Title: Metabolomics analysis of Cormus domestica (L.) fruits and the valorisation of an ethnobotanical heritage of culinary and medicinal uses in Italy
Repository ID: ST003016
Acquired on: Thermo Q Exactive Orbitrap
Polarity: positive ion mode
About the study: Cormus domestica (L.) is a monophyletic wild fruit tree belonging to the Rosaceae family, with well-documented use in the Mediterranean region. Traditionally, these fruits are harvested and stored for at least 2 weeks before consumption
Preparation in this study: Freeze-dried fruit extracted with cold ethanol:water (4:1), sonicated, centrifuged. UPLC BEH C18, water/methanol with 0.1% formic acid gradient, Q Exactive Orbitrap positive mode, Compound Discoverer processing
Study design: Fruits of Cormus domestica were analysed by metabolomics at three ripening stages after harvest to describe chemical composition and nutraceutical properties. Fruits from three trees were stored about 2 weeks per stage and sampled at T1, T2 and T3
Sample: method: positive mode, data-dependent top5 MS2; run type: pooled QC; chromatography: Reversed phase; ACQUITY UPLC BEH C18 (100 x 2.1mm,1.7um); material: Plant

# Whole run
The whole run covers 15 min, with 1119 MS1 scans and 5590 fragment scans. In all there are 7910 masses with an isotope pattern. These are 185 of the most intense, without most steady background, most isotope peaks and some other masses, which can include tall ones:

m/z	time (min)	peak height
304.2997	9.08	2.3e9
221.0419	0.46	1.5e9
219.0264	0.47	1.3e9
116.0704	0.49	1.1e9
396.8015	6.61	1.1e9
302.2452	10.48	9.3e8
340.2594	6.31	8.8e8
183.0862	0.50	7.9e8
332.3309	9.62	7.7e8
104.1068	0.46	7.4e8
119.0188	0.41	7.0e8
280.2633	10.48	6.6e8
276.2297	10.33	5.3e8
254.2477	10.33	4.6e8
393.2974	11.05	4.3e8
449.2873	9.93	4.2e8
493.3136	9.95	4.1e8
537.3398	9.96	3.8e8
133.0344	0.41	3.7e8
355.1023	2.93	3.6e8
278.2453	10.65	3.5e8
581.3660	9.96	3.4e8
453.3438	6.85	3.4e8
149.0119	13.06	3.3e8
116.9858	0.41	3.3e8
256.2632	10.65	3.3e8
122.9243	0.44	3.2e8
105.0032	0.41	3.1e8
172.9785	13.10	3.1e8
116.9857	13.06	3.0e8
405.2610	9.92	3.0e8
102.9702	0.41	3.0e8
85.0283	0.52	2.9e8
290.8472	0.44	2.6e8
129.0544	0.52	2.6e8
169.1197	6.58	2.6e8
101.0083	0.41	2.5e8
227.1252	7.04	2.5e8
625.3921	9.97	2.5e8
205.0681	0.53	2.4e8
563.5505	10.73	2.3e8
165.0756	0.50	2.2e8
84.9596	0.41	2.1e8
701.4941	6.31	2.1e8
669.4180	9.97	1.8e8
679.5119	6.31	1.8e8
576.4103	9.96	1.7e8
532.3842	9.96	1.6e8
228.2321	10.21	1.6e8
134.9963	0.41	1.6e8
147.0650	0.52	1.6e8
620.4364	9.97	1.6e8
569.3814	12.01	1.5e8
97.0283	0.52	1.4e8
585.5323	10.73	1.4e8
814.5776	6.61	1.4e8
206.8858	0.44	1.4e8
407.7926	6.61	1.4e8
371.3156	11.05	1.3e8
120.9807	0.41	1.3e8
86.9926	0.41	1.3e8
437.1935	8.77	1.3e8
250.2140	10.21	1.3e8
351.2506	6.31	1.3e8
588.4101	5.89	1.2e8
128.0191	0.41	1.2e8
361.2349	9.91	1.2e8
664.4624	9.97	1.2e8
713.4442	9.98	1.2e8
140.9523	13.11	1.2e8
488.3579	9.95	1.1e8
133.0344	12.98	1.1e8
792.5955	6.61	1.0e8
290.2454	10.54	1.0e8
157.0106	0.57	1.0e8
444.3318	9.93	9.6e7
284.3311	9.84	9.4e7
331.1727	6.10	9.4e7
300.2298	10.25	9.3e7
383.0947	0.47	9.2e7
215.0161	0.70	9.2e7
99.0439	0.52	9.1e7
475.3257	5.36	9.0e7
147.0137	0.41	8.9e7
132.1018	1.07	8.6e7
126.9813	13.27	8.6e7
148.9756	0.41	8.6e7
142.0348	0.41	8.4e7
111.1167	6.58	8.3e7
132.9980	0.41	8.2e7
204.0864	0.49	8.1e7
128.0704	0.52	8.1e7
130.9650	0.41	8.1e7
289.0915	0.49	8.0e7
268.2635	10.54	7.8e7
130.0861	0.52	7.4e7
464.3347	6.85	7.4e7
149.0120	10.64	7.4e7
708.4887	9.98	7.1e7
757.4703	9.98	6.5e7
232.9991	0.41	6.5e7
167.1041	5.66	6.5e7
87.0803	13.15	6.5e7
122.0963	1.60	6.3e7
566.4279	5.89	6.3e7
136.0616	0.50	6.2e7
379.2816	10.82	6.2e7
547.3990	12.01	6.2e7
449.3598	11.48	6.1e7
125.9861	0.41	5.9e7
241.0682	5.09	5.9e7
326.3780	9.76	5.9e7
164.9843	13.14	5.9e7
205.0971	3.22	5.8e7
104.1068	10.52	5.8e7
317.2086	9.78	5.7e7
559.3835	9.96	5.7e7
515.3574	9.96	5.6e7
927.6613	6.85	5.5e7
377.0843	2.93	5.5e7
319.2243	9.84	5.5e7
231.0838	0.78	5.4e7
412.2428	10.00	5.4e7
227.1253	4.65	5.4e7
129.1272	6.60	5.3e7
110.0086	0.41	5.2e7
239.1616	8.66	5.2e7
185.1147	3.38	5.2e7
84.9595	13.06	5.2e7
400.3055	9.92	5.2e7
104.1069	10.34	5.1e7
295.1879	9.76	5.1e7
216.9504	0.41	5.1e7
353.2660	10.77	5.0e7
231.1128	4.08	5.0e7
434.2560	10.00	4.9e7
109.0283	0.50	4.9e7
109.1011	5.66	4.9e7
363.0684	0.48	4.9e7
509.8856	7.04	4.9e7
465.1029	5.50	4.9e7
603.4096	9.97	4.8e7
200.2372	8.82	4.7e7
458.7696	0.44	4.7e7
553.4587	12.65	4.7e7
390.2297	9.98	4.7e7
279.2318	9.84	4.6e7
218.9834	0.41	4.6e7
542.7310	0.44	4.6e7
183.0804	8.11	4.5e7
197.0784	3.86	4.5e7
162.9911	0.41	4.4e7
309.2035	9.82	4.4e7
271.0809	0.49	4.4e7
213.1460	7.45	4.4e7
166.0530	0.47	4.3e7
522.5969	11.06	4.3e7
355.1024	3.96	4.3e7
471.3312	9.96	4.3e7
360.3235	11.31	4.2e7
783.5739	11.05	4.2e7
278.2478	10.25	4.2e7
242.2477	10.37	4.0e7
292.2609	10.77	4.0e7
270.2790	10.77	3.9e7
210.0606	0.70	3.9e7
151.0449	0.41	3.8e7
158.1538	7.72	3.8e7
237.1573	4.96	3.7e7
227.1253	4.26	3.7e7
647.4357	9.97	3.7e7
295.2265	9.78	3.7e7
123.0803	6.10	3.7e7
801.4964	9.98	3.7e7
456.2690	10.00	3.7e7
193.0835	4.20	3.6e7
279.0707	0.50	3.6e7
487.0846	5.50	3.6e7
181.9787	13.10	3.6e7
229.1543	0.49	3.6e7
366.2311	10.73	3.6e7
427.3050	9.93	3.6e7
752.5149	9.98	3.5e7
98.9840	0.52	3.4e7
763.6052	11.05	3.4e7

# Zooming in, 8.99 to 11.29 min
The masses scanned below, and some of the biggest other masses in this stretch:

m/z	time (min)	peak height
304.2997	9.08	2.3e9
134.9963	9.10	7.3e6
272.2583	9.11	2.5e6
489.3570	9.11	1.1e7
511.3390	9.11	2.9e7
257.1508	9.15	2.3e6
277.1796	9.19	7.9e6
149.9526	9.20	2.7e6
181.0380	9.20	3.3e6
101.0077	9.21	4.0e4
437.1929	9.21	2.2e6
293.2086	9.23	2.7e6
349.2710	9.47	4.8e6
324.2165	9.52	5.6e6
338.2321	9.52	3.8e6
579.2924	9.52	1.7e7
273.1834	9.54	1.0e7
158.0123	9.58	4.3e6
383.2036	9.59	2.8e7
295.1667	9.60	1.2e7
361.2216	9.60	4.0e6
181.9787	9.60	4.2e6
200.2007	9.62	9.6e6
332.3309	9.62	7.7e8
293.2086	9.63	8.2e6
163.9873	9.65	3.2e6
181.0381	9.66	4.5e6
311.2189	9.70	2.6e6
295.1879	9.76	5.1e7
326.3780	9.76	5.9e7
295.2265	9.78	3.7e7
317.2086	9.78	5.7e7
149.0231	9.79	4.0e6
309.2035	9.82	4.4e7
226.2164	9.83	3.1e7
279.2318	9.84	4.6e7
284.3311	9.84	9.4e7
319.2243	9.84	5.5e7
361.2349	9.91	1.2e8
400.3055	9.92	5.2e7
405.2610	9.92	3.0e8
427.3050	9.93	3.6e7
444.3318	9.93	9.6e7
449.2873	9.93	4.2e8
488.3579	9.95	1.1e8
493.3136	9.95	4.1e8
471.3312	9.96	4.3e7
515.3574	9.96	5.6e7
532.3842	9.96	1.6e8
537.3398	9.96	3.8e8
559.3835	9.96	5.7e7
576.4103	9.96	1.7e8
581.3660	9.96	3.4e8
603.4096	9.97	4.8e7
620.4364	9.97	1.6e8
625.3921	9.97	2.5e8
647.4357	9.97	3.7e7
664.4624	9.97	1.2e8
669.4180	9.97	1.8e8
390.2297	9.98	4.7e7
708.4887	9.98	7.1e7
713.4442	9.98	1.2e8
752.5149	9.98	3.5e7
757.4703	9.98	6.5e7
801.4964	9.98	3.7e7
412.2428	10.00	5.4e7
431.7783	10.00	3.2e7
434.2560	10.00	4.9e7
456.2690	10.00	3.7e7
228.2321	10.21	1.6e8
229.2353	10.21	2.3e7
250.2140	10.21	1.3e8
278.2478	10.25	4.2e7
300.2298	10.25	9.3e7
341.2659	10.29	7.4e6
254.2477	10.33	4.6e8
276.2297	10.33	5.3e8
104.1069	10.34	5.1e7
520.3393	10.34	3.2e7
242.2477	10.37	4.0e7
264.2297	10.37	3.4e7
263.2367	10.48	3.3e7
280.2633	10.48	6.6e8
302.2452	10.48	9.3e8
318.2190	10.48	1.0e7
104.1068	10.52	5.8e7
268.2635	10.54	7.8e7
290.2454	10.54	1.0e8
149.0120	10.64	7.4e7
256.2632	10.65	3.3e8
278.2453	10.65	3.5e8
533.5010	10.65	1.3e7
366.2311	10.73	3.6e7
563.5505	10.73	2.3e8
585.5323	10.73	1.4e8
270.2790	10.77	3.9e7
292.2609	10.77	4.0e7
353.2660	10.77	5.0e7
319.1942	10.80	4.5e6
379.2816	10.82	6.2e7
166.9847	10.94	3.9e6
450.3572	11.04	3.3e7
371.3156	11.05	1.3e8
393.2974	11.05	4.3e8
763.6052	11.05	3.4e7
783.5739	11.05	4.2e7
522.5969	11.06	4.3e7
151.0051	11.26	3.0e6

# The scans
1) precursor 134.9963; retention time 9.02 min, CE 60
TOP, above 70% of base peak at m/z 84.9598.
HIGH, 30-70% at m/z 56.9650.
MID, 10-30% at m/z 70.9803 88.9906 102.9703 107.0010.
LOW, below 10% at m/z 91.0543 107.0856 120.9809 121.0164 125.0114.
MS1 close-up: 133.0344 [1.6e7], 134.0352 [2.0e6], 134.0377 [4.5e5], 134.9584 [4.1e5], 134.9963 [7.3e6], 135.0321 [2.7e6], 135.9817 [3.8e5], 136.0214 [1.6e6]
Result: Probably not a sample metabolite as such: calcium adduct ion, CaC2H7O4+. Confidence 0.78.

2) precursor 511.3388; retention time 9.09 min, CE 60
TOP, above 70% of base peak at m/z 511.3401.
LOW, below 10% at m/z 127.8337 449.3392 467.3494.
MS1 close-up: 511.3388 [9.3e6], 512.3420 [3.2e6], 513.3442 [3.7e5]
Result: [M+Na]+ of C30H48O5; a weak lead is euscaphic acid, CC1CCC2(C(=O)O)CCC3(C)C(=CCC4C5(C)CC(O)C(O)C(C)(C)C5CCC43C)C2C1(C)O or something close to it. Confidence 0.52.
Peaks:
- 449.3392 = C29H46NaO2+ loss of CH2O3
- 467.3494 = C29H48NaO3+ loss of CO2
- 511.3401 = C30H48NaO5+ precursor
Ranked candidates for C30H48O5 [M+Na]+:
- euscaphic acid, CC1CCC2(C(=O)O)CCC3(C)C(=CCC4C5(C)CC(O)C(O)C(C)(C)C5CCC43C)C2C1(C)O 0.32
- Asiatic Acid, CC1CCC2(C(=O)O)CCC3(C)C(=CCC4C5(C)CC(O)C(O)C(C)(CO)C5CCC43C)C2C1C 0.10
- uncaric acid, CC1CCC2(C(=O)O)CCC3(C)C(=CCC4C5(C)CCC(O)C(C)(C)C5C(O)CC43C)C2C1(C)O 0.04
- arjunic acid, CC1(C)CCC2(C(=O)O)CCC3(C)C(=CCC4C5(C)CC(O)C(O)C(C)(C)C5CCC43C)C2C1O 0.03
- not listed 0.51

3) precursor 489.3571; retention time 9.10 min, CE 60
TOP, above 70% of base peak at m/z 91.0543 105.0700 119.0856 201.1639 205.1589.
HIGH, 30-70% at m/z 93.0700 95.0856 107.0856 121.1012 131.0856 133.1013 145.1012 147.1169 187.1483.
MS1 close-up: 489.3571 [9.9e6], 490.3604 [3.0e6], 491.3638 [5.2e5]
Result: Appears at about the same time as scan 2, and the two masses fit one molecule, C30H48O5, as [M+Na]+ there and [M+H]+ here. So this ion is probably C30H49O5+.
Peaks:
- 91.0543 = C7H7+
- 93.0700 = C7H9+
- 95.0856 = C7H11+
- 105.0700 = C8H9+
- 107.0856 = C8H11+
- 119.0856 = C9H11+
- 121.1012 = C9H13+
- 131.0856 = C10H11+
- 133.1013 = C10H13+
- 145.1012 = C11H13+
- 147.1169 = C11H15+
- 187.1483 = C14H19+
- 201.1639 = C15H21+
- 205.1589 = C14H21O+
Ranked candidates for C30H48O5 [M+H]+:
- euscaphic acid, CC1CCC2(C(=O)O)CCC3(C)C(=CCC4C5(C)CC(O)C(O)C(C)(C)C5CCC43C)C2C1(C)O 0.11
- Asiatic Acid, CC1CCC2(C(=O)O)CCC3(C)C(=CCC4C5(C)CC(O)C(O)C(C)(CO)C5CCC43C)C2C1C 0.09
- CC1CC(C(=O)O)C2CCC3(C)C(=CCC4C5(C)CC(O)C(O)C(C)(CO)C5CCC43C)C2C1C 0.05
- CC1CCC2(C(=O)O)CCC3(C)C(=CCC4C5(C)CCC(O)(O)C(C)(CO)C5CCC43C)C2C1C 0.03
- arjunic acid, CC1(C)CCC2(C(=O)O)CCC3(C)C(=CCC4C5(C)CC(O)C(O)C(C)(C)C5CCC43C)C2C1O 0.03
- not listed 0.69

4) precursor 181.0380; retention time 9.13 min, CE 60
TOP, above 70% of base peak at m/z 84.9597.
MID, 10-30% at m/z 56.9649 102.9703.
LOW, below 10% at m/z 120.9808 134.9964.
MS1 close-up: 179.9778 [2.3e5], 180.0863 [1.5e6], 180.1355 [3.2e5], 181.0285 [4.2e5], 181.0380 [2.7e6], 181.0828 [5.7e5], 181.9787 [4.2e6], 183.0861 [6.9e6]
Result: Reads as inorganic or metal-containing ion. Confidence 0.80.

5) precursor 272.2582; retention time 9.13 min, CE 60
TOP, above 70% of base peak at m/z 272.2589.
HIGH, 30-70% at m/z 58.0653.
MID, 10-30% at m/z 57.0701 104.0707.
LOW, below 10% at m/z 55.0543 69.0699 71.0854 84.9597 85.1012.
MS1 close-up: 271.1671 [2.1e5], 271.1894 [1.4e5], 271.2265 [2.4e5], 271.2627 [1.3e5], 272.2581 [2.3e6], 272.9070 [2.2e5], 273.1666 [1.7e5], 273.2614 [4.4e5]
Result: Likely 2-(Dodecyldimethylammonio)acetate, CCCCCCCCCCCC[N+](C)(C)CC(=O)[O-] or a close isomer (C16H33NO2, [M+H]+). Confidence 0.81. Class: Carboxylic acids and derivatives.
Peaks:
- 57.0701 = C4H9+
- 58.0653 = C3H8N+
- 71.0854 = C5H11+
- 104.0707 = C4H10NO2+
- 272.2589 = C16H34NO2+ precursor

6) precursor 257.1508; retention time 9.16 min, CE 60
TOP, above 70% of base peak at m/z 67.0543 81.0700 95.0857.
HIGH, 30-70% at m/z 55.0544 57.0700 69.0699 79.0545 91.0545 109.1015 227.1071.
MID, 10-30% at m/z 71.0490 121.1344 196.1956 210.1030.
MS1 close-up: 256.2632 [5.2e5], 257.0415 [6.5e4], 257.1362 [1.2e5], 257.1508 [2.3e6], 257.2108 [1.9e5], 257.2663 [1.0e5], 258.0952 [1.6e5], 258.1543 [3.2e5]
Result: [M+Na]+ of C15H22O2, probably 3,5-Ditert-butyl-4-hydroxybenzaldehyde, CC(C)(C)c1cc(C=O)cc(C(C)(C)C)c1O. This ion alone may not settle the call. Confidence 0.77.
Peaks:
- 55.0544 = C4H7+
- 57.0700 = C4H9+ from *C(C)(C)C
- 67.0543 = C5H7+
- 69.0699 = C5H9+
- 71.0490 = C4H7O+
- 79.0545 = C6H7+
- 81.0700 = C6H9+
- 91.0545 = C7H7+ benzyl/tropylium
- 95.0857 = C7H11+
- 109.1015 = C8H13+

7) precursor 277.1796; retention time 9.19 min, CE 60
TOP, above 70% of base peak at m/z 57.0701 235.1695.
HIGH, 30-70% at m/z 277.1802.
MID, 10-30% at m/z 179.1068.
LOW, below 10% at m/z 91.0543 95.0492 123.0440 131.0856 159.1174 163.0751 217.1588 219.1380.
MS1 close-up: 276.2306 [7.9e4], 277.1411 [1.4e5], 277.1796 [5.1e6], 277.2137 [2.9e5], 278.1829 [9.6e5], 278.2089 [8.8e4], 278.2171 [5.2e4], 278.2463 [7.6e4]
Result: [M+H]+ of C17H24O3; a weak lead is (2,6-ditert-butyl-4-formylphenyl) acetate, CC(=O)Oc1c(C(C)(C)C)cc(C=O)cc1C(C)(C)C or something close to it. Confidence 0.50.
Peaks:
- 57.0701 = C4H9+
- 91.0543 = C7H7+
- 123.0440 = C7H7O2+
- 179.1068 = C11H15O2+ loss of C6H10O
- 219.1380 = C14H19O2+ loss of C3H6O
- 235.1695 = C15H23O2+ loss of C2H2O
- 277.1802 = C17H25O3+ precursor
Ranked candidates for C17H24O3 [M+H]+:
- (2,6-ditert-butyl-4-formylphenyl) acetate, CC(=O)Oc1c(C(C)(C)C)cc(C=O)cc1C(C)(C)C 0.38
- (2,4-ditert-butyl-6-formylphenyl) acetate, CC(=O)Oc1c(C=O)cc(C(C)(C)C)cc1C(C)(C)C 0.05
- (3,6-ditert-butyl-2-formylphenyl) acetate, CC(=O)Oc1c(C(C)(C)C)ccc(C(C)(C)C)c1C=O 0.03
- CC(=O)OC=C1C=C(C(C)(C)C)C(=O)C(C(C)(C)C)=C1 0.03
- not listed 0.51

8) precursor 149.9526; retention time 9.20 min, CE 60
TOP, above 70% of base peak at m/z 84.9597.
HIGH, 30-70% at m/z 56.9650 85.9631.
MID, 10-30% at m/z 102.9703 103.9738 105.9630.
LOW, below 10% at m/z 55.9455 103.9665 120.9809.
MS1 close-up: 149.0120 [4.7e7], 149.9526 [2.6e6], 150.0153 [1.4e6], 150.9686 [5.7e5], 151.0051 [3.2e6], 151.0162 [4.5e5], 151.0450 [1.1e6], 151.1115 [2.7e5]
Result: Reads as inorganic or metal-containing ion. Confidence 0.80.

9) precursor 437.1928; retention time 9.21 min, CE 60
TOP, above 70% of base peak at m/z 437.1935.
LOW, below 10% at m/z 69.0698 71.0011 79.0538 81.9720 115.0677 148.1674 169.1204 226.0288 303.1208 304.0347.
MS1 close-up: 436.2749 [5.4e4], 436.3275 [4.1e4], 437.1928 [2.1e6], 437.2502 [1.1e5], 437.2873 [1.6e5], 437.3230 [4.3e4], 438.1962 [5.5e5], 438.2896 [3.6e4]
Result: Likely formula C24H30O6 ([M+Na]+, ion C24H30NaO6+). A better scan would help confirm this. Confidence 0.91.
Peaks:
- 69.0698 = C5H9+
- 79.0538 = C6H7+
- 169.1204 = C8H18NaO2+
- 303.1208 = C15H20NaO5+
- 437.1935 = C24H30NaO6+ precursor
Ranked candidates for C24H30O6 [M+Na]+:
- Dimethyldibenzylidene sorbitol, Cc1ccc(C2OC3COC(c4ccc(C)c(C)c4)OC3C(C(O)CO)O2)cc1C 0.21
- CCc1ccc(C2OC3COC(c4ccc(CC)cc4)OC3C(C(O)CO)O2)cc1 0.05
- Cc1ccc(C2OC3COC(c4ccc(C)cc4C)OC3C(C(O)CO)O2)c(C)c1 0.04
- Cc1ccc(C2OCC(C3OC(c4ccc(C)c(C)c4)OC3C(O)CO)O2)cc1C 0.04
- not listed 0.66

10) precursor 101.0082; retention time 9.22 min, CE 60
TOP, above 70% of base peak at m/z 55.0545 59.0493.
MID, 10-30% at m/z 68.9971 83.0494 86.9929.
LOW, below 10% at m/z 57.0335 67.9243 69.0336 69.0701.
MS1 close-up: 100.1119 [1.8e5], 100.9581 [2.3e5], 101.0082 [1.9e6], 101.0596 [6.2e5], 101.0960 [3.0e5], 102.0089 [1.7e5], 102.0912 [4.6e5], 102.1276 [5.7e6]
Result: No confident formula. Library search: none.

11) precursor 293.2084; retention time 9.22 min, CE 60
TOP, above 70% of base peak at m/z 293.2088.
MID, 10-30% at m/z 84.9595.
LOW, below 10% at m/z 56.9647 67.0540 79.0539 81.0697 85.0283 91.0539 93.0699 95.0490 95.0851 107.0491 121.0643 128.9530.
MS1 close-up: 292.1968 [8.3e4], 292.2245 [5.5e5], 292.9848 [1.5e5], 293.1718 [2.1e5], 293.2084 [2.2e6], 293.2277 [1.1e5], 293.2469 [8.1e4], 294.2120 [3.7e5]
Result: Small ions: 95.0851 C7H11+, 93.0699 C7H9+, 91.0539 C7H7+, 85.0283 C4H5O2+, 81.0697 C6H9+, 79.0539 C6H7+, 67.0540 C5H7+. No confident formula. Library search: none.

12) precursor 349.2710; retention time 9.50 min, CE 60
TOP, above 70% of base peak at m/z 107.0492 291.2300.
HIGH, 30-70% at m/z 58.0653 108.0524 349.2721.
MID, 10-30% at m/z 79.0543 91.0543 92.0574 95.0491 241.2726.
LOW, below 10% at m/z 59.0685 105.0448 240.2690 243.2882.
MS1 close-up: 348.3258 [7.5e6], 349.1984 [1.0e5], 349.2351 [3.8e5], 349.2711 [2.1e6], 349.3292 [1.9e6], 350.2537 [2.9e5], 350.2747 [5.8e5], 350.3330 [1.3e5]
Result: Small ions: 107.0492 C7H7O+, 105.0448 C6H5N2+, 95.0491 C6H7O+, 91.0543 C7H7+, 79.0543 C6H7+, 58.0653 C3H8N+. Ranked ion formulas (unconfirmed): C18H33N6O+, score 0.43. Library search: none. The spectrum may be mixed.

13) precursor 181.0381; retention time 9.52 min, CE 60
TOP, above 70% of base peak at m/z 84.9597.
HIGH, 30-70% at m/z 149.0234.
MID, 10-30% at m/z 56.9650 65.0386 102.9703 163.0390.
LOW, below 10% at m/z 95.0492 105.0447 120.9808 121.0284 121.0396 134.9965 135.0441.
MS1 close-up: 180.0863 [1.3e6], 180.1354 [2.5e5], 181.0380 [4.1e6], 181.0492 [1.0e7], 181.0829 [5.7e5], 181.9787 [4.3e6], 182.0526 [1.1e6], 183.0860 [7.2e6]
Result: Reads as inorganic or metal-containing ion. Confidence 0.80. The spectrum may be mixed.

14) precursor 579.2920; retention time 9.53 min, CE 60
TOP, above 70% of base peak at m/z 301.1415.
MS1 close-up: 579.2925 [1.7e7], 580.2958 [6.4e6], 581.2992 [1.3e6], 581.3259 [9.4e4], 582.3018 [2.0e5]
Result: Ion formula C32H44NaO8+; adduct and structure open. A better scan would help confirm this. Confidence 0.94.
Peaks:
- 301.1415 = C16H22NaO4+

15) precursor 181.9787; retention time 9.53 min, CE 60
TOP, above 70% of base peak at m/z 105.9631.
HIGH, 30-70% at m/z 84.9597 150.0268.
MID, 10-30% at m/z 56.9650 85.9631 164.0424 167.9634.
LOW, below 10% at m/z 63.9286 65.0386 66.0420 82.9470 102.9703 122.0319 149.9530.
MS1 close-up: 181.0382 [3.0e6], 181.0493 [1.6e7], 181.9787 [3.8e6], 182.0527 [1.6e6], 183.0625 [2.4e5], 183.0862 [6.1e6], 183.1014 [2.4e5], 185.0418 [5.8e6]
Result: Reads as inorganic or metal-containing ion. Confidence 0.80.

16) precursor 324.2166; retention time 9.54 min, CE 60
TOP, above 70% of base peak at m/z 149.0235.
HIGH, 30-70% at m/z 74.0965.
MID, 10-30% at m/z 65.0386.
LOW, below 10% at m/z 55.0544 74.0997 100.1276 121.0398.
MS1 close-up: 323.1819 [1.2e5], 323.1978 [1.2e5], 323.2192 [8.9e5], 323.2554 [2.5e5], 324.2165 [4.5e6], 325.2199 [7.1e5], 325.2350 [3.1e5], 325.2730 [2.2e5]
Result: Ion formula C18H30NO4+; adduct and structure open. Confidence 0.96. Class: Benzene and substituted derivatives.
Peaks:
- 55.0544 = C4H7+
- 65.0386 = C5H5+
- 74.0965 = C4H12N+
- 149.0235 = C8H5O3+

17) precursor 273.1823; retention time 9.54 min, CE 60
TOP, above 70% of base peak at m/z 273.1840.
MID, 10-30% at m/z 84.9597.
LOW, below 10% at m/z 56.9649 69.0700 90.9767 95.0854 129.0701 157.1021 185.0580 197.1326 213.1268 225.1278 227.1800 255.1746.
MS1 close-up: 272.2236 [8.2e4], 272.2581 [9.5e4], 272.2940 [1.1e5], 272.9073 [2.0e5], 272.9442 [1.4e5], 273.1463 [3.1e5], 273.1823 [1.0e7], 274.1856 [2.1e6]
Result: Ion formula C16H26NaO2+; adduct and structure open. This ion alone may not settle the call.

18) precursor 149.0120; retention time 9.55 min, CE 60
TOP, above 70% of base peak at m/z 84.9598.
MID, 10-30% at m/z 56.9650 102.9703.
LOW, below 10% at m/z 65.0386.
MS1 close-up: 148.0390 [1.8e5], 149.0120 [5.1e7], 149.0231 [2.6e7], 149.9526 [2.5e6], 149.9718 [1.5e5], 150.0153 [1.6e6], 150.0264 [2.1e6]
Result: Probably not a sample metabolite as such: calcium adduct ion, CaC3H9O4+. Confidence 0.96.

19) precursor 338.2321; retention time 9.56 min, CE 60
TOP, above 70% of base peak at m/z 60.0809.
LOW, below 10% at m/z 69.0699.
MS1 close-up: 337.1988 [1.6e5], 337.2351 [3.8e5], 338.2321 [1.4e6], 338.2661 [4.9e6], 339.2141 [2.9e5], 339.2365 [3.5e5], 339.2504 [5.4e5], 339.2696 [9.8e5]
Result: Ion formula probably C19H32NO4+. A better scan would help confirm this. Confidence 0.90. The spectrum may be mixed.
Peaks:
- 60.0809 = C3H10N+

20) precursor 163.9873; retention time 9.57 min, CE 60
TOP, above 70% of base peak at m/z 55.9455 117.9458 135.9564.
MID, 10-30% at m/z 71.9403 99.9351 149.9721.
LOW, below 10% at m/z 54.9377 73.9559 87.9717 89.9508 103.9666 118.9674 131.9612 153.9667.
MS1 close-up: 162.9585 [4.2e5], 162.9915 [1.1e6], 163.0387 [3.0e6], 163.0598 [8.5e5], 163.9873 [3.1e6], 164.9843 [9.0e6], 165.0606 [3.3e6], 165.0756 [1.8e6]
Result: Reads as inorganic or metal-containing ion. Confidence 0.80.

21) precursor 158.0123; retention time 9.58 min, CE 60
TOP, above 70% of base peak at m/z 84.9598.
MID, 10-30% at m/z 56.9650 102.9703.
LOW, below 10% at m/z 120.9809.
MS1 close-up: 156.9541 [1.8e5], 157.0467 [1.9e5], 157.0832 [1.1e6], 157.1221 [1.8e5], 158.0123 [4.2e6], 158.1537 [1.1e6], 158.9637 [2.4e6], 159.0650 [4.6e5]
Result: Reads as inorganic or metal-containing ion. Confidence 0.80.

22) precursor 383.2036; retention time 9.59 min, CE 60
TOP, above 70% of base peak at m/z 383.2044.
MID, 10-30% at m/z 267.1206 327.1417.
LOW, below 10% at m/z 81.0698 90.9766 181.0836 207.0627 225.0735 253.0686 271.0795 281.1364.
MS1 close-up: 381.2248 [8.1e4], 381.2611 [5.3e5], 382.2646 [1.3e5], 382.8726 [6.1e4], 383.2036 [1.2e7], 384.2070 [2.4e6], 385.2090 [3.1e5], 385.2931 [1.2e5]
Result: [M+Na]+ of C18H32O7, probably Tributyl citrate, CCCCOC(=O)CC(O)(CC(=O)OCCCC)C(=O)OCCCC. Confidence 0.88. Class: Carboxylic acids and derivatives.
Peaks:
- 207.0627 = C9H12NaO4+
- 225.0735 = C9H14NaO5+
- 253.0686 = C10H14NaO6+
- 267.1206 = C12H20NaO5+
- 271.0795 = C10H16NaO7+
- 281.1364 = C13H22NaO5+
- 327.1417 = C14H24NaO7+ loss of C4H8
- 383.2044 = C18H32NaO7+ precursor
Ranked candidates for C18H32O7 [M+Na]+:
- Tributyl citrate, CCCCOC(=O)CC(O)(CC(=O)OCCCC)C(=O)OCCCC 0.88
- tris(2-methylpropyl) 2-hydroxypropane-1,2,3-tricarboxylate, CC(C)COC(=O)CC(O)(CC(=O)OCC(C)C)C(=O)OCC(C)C 0.06
- not listed 0.06

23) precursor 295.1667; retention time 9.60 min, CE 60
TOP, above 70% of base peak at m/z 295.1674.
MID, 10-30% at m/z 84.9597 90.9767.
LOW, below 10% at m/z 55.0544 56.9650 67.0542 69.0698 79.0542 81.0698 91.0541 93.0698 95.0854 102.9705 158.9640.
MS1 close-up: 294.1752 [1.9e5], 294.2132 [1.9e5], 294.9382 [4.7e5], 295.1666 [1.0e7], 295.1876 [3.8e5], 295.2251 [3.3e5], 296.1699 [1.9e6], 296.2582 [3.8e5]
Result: Ion formula probably C18H24NaO2+. This ion alone may not settle the call.

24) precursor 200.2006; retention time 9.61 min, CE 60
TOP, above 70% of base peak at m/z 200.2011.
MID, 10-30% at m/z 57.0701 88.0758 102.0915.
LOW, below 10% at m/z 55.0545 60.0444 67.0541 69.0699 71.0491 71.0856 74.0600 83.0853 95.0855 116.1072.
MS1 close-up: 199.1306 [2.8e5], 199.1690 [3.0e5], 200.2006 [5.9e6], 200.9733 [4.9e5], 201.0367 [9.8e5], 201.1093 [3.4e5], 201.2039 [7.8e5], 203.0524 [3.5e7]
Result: Likely Dodecanamide, CCCCCCCCCCCC(N)=O or a close isomer (C12H25NO, [M+H]+). Confidence 0.76. Class: Fatty Acyls.
Peaks:
- 55.0545 = C4H7+
- 57.0701 = C4H9+
- 60.0444 = C2H6NO+
- 67.0541 = C5H7+
- 69.0699 = C5H9+
- 71.0491 = C4H7O+
- 71.0856 = C5H11+
- 74.0600 = C3H8NO+
- 83.0853 = C6H11+
- 88.0758 = C4H10NO+
- 95.0855 = C7H11+
- 102.0915 = C5H12NO+ loss of C7H14
- 116.1072 = C6H14NO+ loss of C6H12
- 200.2011 = C12H26NO+ precursor

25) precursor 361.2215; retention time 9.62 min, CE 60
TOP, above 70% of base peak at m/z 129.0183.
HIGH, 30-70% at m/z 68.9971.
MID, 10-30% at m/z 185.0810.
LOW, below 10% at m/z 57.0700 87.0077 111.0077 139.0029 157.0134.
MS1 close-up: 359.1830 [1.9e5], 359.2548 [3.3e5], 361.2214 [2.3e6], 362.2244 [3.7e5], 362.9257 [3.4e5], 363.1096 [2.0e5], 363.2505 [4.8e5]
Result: Appears at about the same time as scan 22, and together they fit one molecule, C18H32O7, as [M+Na]+ there and [M+H]+ here. [M+H]+, C18H32O7, CCCCOC(=O)CC(O)(CC(=O)OCCCC)C(=O)OCCCC, Tributyl citrate [level 2].
Peaks:
- 57.0700 = C4H9+ from *CCCC
- 68.9971 = C3HO2+
- 87.0077 = C3H3O3+
- 111.0077 = C5H3O3+
- 129.0183 = C5H5O4+
- 157.0134 = C6H5O5+
- 185.0810 = C9H13O4+

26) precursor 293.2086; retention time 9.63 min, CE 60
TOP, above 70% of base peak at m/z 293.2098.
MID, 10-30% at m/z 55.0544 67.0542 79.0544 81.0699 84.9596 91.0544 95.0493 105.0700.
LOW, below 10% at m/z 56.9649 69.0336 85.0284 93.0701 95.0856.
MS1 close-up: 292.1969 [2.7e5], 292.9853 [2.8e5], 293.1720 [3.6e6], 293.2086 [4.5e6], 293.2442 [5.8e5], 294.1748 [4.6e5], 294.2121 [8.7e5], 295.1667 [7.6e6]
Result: Small ions: 95.0856 C7H11+, 93.0701 C7H9+, 91.0544 C7H7+, 85.0284 C4H5O2+, 81.0699 C6H9+, 79.0544 C6H7+, 69.0336 C4H5O+, 67.0542 C5H7+, 55.0544 C4H7+. No confident formula. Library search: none.

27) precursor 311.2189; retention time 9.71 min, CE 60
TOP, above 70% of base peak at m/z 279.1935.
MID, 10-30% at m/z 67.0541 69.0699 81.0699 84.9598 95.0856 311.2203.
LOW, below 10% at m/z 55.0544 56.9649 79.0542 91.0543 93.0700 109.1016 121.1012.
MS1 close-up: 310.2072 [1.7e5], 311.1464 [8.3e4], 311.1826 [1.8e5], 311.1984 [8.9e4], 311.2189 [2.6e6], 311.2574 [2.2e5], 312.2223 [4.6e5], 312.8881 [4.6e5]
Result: Precursor loses CH4O to 279.1935. Small ions: 109.1016 C8H13+, 95.0856 C7H11+, 93.0700 C7H9+, 91.0543 C7H7+, 81.0699 C6H9+, 79.0542 C6H7+, 69.0699 C5H9+, 67.0541 C5H7+, 55.0544 C4H7+. Ranked ion formulas (unconfirmed): C16H32NaO4+, score 0.22. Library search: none.

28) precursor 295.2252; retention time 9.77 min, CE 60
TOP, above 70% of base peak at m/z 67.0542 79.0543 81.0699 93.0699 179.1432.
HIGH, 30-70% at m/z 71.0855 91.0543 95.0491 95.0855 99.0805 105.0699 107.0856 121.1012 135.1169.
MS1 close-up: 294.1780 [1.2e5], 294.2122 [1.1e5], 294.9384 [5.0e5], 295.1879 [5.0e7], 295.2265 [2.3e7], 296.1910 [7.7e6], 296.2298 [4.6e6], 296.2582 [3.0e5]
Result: Likely formula C18H30O3 ([M+H]+, ion C18H31O3+). Confidence 0.73. The spectrum may be mixed.
Peaks:
- 67.0542 = C5H7+
- 71.0855 = C5H11+
- 79.0543 = C6H7+
- 81.0699 = C6H9+
- 91.0543 = C7H7+
- 93.0699 = C7H9+
- 95.0491 = C6H7O+
- 95.0855 = C7H11+
- 99.0805 = C6H11O+
- 105.0699 = C8H9+
- 107.0856 = C8H11+
- 121.1012 = C9H13+
- 135.1169 = C10H15+
- 179.1432 = C12H19O+

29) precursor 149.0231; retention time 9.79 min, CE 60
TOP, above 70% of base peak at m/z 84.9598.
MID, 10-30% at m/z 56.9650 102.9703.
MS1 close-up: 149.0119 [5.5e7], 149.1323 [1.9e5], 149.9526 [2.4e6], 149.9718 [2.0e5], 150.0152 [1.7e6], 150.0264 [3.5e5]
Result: Probably not a sample metabolite as such: calcium adduct ion, CaC2H9N2O3+. A better scan would help confirm this. Confidence 0.75. The spectrum may be mixed.

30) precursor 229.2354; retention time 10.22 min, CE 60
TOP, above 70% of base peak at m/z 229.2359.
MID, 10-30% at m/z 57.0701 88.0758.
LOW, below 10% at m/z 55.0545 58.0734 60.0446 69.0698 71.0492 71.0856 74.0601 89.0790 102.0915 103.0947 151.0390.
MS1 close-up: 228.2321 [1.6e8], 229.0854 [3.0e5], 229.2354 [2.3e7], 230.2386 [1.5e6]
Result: Likely Tetradecanamide, CCCCCCCCCCCCCC(N)=O or a close isomer (C14H29NO, [M+H]+). Confidence 0.87. Class: Fatty Acyls. The selected precursor is its M+1 isotope peak.

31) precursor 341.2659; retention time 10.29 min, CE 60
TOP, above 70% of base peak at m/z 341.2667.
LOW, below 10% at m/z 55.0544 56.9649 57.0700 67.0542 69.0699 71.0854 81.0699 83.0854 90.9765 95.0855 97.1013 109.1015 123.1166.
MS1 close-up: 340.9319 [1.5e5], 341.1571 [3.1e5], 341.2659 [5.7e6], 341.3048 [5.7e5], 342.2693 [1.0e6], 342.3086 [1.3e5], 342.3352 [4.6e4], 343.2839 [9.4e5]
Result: Small ions: 123.1166 C9H15+, 109.1015 C8H13+, 97.1013 C7H13+, 95.0855 C7H11+, 83.0854 C6H11+, 81.0699 C6H9+, 71.0854 C5H11+, 69.0699 C5H9+, 67.0542 C5H7+, 57.0700 C4H9+, 55.0544 C4H7+. Ranked ion formulas (unconfirmed): C18H38NaO4+, score 0.25. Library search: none.

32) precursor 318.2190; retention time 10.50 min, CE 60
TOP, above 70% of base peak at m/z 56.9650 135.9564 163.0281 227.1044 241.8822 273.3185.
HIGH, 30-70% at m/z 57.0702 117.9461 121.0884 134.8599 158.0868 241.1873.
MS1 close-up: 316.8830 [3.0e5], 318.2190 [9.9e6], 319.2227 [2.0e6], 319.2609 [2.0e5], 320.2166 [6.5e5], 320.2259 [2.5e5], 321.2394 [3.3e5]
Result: Ion formula C18H33KNO+; adduct and structure open. This ion alone may not settle the call. Much of the strong signal is not assigned to this ion.

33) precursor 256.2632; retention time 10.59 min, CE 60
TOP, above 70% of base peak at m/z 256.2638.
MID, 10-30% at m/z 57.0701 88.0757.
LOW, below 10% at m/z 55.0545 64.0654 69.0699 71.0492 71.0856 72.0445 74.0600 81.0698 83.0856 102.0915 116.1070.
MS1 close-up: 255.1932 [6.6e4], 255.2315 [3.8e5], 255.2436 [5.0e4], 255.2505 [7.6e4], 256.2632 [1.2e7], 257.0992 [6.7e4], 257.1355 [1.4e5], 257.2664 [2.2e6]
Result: C16H33NO, seen as [M+H]+. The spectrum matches Palmitamide, CCCCCCCCCCCCCCCC(N)=O (MSI level 2). Lipid shorthand: FA 16:0 amide. Chain, branch and double-bond positions are not determined. (Fatty Acyls).
Peaks:
- 55.0545 = C4H7+
- 57.0701 = C4H9+
- 69.0699 = C5H9+
- 71.0492 = C4H7O+
- 71.0856 = C5H11+
- 74.0600 = C3H8NO+
- 81.0698 = C6H9+
- 83.0856 = C6H11+
- 88.0757 = C4H10NO+
- 102.0915 = C5H12NO+
- 116.1070 = C6H14NO+
- 256.2638 = C16H34NO+ precursor

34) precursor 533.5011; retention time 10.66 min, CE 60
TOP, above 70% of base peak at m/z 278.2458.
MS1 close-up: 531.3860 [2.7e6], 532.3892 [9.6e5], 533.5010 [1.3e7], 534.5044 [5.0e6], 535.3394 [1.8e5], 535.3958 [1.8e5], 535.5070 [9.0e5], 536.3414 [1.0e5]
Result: Comes out with scan 33, and together they fit one molecule, C16H33NO, as [M+H]+ there and [2M+Na]+ here. The ion is then C32H66N2NaO2+.
Peaks:
- 278.2458 = C16H33NNaO+

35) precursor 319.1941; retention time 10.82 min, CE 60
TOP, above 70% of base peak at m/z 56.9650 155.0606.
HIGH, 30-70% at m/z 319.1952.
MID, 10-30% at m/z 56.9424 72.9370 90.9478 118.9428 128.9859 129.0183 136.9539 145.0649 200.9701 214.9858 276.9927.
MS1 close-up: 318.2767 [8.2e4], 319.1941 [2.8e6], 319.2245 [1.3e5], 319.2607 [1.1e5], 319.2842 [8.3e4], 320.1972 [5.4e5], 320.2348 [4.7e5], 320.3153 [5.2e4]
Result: Probably not a sample metabolite as such: calcium adduct ion, CaC18H31O2+. A better scan would help confirm this. Confidence 0.87.

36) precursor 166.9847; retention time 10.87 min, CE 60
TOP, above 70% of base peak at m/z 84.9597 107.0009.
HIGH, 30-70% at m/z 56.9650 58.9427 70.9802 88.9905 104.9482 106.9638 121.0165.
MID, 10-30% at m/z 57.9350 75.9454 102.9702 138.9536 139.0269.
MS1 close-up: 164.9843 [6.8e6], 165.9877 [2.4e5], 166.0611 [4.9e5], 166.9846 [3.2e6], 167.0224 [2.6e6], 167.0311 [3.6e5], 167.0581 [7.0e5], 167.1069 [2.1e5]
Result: Reads as inorganic or metal-containing ion. Confidence 0.80. The spectrum may be mixed.

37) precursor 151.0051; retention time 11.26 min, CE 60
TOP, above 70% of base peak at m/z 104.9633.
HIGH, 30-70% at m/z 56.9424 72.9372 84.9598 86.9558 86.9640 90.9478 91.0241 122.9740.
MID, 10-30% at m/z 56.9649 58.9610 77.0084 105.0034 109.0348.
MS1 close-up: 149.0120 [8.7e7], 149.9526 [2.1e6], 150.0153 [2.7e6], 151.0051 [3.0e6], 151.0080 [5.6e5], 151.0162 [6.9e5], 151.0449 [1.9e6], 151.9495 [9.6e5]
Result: Reads as inorganic or metal-containing ion. Confidence 0.80. The spectrum may be mixed.

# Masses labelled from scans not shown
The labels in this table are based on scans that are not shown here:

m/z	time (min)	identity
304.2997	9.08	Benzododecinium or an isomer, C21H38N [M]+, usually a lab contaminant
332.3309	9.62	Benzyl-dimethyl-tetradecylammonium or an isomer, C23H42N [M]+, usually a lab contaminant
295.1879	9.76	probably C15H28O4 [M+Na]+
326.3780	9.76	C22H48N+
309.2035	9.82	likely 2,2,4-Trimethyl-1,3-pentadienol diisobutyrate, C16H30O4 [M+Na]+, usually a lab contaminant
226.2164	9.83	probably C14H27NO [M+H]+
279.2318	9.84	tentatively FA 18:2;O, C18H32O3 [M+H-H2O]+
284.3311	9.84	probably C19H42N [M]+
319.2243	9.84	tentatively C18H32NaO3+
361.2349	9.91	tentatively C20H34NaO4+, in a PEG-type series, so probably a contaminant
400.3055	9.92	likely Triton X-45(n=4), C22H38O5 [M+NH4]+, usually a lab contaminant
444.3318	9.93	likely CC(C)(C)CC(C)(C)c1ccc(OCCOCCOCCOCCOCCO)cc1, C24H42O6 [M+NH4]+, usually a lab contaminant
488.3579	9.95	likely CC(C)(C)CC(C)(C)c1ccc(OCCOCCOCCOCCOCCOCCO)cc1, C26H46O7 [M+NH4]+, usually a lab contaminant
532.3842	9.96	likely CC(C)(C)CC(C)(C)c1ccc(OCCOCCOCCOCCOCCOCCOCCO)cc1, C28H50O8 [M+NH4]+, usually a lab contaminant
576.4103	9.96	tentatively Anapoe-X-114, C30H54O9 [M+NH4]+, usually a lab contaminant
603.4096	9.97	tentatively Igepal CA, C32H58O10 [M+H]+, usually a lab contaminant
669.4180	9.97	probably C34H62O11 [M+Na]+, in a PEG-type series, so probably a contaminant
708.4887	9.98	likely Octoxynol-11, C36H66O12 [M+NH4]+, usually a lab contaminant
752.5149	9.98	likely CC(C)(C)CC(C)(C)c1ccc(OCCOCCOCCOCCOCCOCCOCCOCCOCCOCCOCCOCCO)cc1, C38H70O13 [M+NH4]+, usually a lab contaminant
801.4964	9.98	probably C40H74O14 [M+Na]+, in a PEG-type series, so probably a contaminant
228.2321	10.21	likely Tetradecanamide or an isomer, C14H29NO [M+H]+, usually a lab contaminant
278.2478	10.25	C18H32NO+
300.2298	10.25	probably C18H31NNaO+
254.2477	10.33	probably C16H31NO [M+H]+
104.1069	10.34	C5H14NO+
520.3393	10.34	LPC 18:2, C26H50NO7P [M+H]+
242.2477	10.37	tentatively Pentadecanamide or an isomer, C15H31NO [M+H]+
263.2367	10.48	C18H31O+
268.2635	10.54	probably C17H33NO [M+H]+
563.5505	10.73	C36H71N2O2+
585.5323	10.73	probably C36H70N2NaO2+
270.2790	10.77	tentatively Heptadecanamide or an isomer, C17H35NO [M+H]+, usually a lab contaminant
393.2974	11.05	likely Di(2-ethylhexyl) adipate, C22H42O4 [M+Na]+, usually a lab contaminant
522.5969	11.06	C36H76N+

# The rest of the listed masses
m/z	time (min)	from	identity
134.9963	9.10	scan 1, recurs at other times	probably a calcium adduct ion (perhaps background, or a peak's tail)
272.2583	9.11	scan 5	likely 2-(Dodecyldimethylammonio)acetate or an isomer, C16H33NO2 [M+H]+, usually a lab contaminant
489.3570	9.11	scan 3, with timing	probably [M+H]+ of the molecule that gives 511.3390 (tentatively euscaphic acid or an isomer)
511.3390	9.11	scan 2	tentatively euscaphic acid or an isomer, C30H48O5 [M+Na]+
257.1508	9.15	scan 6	likely 3,5-Ditert-butyl-4-hydroxybenzaldehyde, C15H22O2 [M+Na]+, usually a lab contaminant
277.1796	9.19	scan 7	tentatively (2,6-ditert-butyl-4-formylphenyl) acetate or an isomer, C17H24O3 [M+H]+, usually a lab contaminant
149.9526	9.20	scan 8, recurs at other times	probably an inorganic or metal-containing ion (perhaps background, or a peak's tail)
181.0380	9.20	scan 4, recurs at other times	probably an inorganic or metal-containing ion (perhaps background, or a peak's tail)
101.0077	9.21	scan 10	no label
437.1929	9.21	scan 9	probably C24H30O6 [M+Na]+
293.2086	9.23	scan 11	no label
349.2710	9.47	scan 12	no label
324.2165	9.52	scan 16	C18H30NO4+
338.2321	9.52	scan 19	tentatively C19H32NO4+ (the spectrum may be mixed)
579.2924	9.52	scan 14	probably C32H44NaO8+
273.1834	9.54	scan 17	probably C16H26NaO2+, in a PEG-type series, so probably a contaminant
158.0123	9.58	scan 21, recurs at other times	probably an inorganic or metal-containing ion (perhaps background, or a peak's tail)
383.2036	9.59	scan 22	likely Tributyl citrate, C18H32O7 [M+Na]+, usually a lab contaminant
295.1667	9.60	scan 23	tentatively C18H24NaO2+
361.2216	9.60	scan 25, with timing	probably [M+H]+ of the molecule that gives 383.2036 (likely Tributyl citrate), usually a lab contaminant
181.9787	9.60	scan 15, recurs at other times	probably an inorganic or metal-containing ion (perhaps background, or a peak's tail)
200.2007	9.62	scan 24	likely Dodecanamide or an isomer, C12H25NO [M+H]+, usually a lab contaminant
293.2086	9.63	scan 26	no label
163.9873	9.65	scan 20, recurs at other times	probably an inorganic or metal-containing ion (perhaps background, or a peak's tail)
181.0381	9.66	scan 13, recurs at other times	probably an inorganic or metal-containing ion (perhaps background, or a peak's tail)
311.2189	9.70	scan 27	no label
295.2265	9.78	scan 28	probably C18H30O3 [M+H]+ (the spectrum may be mixed)
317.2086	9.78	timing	probably [M+Na]+ of the molecule that gives 295.2265 (C18H30O3)
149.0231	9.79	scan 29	probably a calcium adduct ion
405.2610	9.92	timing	probably [M+Na]+ of the molecule that gives 400.3055 (likely Triton X-45(n=4)), usually a lab contaminant
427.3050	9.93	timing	probably [M+H]+ of the molecule that gives 444.3318 (likely CC(C)(C)CC(C)(C)c1ccc(OCCOCCOCCOCCOCCO)cc1), usually a lab contaminant
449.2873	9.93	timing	probably [M+Na]+ of the molecule that gives 444.3318 (likely CC(C)(C)CC(C)(C)c1ccc(OCCOCCOCCOCCOCCO)cc1), usually a lab contaminant
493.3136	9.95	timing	probably [M+Na]+ of the molecule that gives 488.3579 (C26H46O7), usually a lab contaminant
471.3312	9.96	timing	probably [M+H]+ of the molecule that gives 488.3579 (C26H46O7), usually a lab contaminant
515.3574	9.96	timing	probably [M+H]+ of the molecule that gives 532.3842 (C28H50O8), usually a lab contaminant
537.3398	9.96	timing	probably [M+Na]+ of the molecule that gives 532.3842 (C28H50O8), usually a lab contaminant
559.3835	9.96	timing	probably [M+H]+ of the molecule that gives 576.4103 (tentatively Anapoe-X-114), usually a lab contaminant
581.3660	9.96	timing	probably [M+Na]+ of the molecule that gives 576.4103 (tentatively Anapoe-X-114), usually a lab contaminant
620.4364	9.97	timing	probably [M+NH4]+ of the molecule that gives 603.4096 (tentatively Igepal CA), usually a lab contaminant
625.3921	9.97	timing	probably [M+Na]+ of the molecule that gives 603.4096 (tentatively Igepal CA), usually a lab contaminant
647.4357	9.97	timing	probably [M+H]+ of the molecule that gives 669.4180 (C34H62O11), in a PEG-type series, so probably a contaminant
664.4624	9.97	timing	probably [M+NH4]+ of the molecule that gives 669.4180 (C34H62O11), in a PEG-type series, so probably a contaminant
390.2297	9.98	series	probably a PEG-type polymer or detergent, one of a series 44.026 Da apart in neutral mass
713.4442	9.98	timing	probably [M+Na]+ of the molecule that gives 708.4887 (likely Octoxynol-11), usually a lab contaminant
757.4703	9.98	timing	probably [M+Na]+ of the molecule that gives 752.5149 (C38H70O13), usually a lab contaminant
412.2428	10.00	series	probably a PEG-type polymer or detergent, one of a series 44.026 Da apart in neutral mass
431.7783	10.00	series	probably a PEG-type polymer or detergent, one of a series 44.026 Da apart in neutral mass
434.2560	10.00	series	probably a PEG-type polymer or detergent, one of a series 44.026 Da apart in neutral mass
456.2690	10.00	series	probably a PEG-type polymer or detergent, one of a series 44.026 Da apart in neutral mass
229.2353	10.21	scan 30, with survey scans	probably an isotope peak of 228.2321
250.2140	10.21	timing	probably [M+Na]+ of the molecule that gives 228.2321 (likely Tetradecanamide or an isomer), usually a lab contaminant
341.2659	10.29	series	probably a PEG-type polymer or detergent, one of a series 44.026 Da apart in neutral mass
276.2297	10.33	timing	probably [M+Na]+ of the molecule that gives 254.2477 (C16H31NO)
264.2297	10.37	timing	probably [M+Na]+ of the molecule that gives 242.2477 (tentatively Pentadecanamide or an isomer)
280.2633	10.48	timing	probably [M+H]+ of the molecule that gives 318.2190 (C18H33NO)
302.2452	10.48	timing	probably [M+Na]+ of the molecule that gives 318.2190 (C18H33NO)
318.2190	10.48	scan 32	probably C18H33KNO+ (the spectrum may be mixed), which with 280.2633 and 302.2452 fits [M+K]+ of C18H33NO
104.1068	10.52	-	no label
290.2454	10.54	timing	probably [M+Na]+ of the molecule that gives 268.2635 (C17H33NO)
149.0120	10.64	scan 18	probably a calcium adduct ion
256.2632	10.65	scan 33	putatively Palmitamide or an isomer, C16H33NO [M+H]+, usually a lab contaminant
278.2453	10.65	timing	probably [M+Na]+ of the molecule that gives 256.2632 (putatively Palmitamide or an isomer), usually a lab contaminant
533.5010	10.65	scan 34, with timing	probably [2M+Na]+ of the molecule that gives 256.2632 (putatively Palmitamide or an isomer), usually a lab contaminant
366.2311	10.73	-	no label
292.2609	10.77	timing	probably [M+Na]+ of the molecule that gives 270.2790 (tentatively Heptadecanamide or an isomer), usually a lab contaminant
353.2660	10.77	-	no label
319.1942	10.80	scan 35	probably a calcium adduct ion
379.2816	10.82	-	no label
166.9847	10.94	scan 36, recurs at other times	probably an inorganic or metal-containing ion (perhaps background, or a peak's tail)
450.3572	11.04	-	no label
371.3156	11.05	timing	probably [M+H]+ of the molecule that gives 393.2974 (likely Di(2-ethylhexyl) adipate), usually a lab contaminant
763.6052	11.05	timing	probably [2M+Na]+ of the molecule that gives 393.2974 (likely Di(2-ethylhexyl) adipate), usually a lab contaminant
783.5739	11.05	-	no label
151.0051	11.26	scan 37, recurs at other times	probably an inorganic or metal-containing ion (perhaps background, or a peak's tail)

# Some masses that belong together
- At 9.11 min, 2 masses probably come from one molecule, tentatively euscaphic acid or an isomer (C30H48O5): 511.3390 [M+Na]+ and 489.3570 [M+H]+.
- At 9.59 min, 2 masses probably come from one molecule, likely Tributyl citrate (C18H32O7), usually a lab contaminant: 383.2036 [M+Na]+ and 361.2216 [M+H]+.
- At 9.78 min, 2 masses probably come from one molecule, C18H30O3: 295.2265 [M+H]+ and 317.2086 [M+Na]+.
- At 9.92 min, 2 masses probably come from one molecule, likely Triton X-45(n=4) (C22H38O5), usually a lab contaminant: 400.3055 [M+NH4]+ and 405.2610 [M+Na]+.
- At 9.93 min, 3 masses probably come from one molecule, likely CC(C)(C)CC(C)(C)c1ccc(OCCOCCOCCOCCOCCO)cc1 (C24H42O6), usually a lab contaminant: 444.3318 [M+NH4]+, 427.3050 [M+H]+ and 449.2873 [M+Na]+.
- At 9.95 min, 3 masses probably come from one molecule, likely CC(C)(C)CC(C)(C)c1ccc(OCCOCCOCCOCCOCCOCCO)cc1 (C26H46O7), usually a lab contaminant: 488.3579 [M+NH4]+, 471.3312 [M+H]+ and 493.3136 [M+Na]+.
- At 9.96 min, 3 masses probably come from one molecule, likely CC(C)(C)CC(C)(C)c1ccc(OCCOCCOCCOCCOCCOCCOCCO)cc1 (C28H50O8), usually a lab contaminant: 532.3842 [M+NH4]+, 515.3574 [M+H]+ and 537.3398 [M+Na]+.
- At 9.96 min, 3 masses probably come from one molecule, tentatively Anapoe-X-114 (C30H54O9), usually a lab contaminant: 576.4103 [M+NH4]+, 559.3835 [M+H]+ and 581.3660 [M+Na]+.
- At 9.97 min, 3 masses probably come from one molecule, tentatively Igepal CA (C32H58O10), usually a lab contaminant: 603.4096 [M+H]+, 625.3921 [M+Na]+ and 620.4364 [M+NH4]+.
- At 9.97 min, 3 masses probably come from one molecule, C34H62O11, in a PEG-type series, so probably a contaminant: 669.4180 [M+Na]+, 647.4357 [M+H]+ and 664.4624 [M+NH4]+.
- At 9.98 min, 2 masses probably come from one molecule, likely Octoxynol-11 (C36H66O12), usually a lab contaminant: 708.4887 [M+NH4]+ and 713.4442 [M+Na]+.
- At 9.98 min, 2 masses probably come from one molecule, likely CC(C)(C)CC(C)(C)c1ccc(OCCOCCOCCOCCOCCOCCOCCOCCOCCOCCOCCOCCO)cc1 (C38H70O13), usually a lab contaminant: 752.5149 [M+NH4]+ and 757.4703 [M+Na]+.
- At 10.21 min, 2 masses probably come from one molecule, likely Tetradecanamide or an isomer (C14H29NO), usually a lab contaminant: 228.2321 [M+H]+ and 250.2140 [M+Na]+.
- At 10.33 min, 2 masses probably come from one molecule, C16H31NO: 254.2477 [M+H]+ and 276.2297 [M+Na]+.
- At 10.37 min, 2 masses probably come from one molecule, tentatively Pentadecanamide or an isomer (C15H31NO): 242.2477 [M+H]+ and 264.2297 [M+Na]+.
- At 10.48 min, 3 masses probably come from one molecule, C18H33NO: 318.2190 [M+K]+, 280.2633 [M+H]+ and 302.2452 [M+Na]+.
- At 10.54 min, 2 masses probably come from one molecule, C17H33NO: 268.2635 [M+H]+ and 290.2454 [M+Na]+.
- At 10.65 min, 3 masses probably come from one molecule, putatively Palmitamide or an isomer (C16H33NO), usually a lab contaminant: 256.2632 [M+H]+, 278.2453 [M+Na]+ and 533.5010 [2M+Na]+.
- At 10.77 min, 2 masses probably come from one molecule, tentatively Heptadecanamide or an isomer (C17H35NO), usually a lab contaminant: 270.2790 [M+H]+ and 292.2609 [M+Na]+.
- At 11.05 min, 3 masses probably come from one molecule, likely Di(2-ethylhexyl) adipate (C22H42O4), usually a lab contaminant: 393.2974 [M+Na]+, 371.3156 [M+H]+ and 763.6052 [2M+Na]+.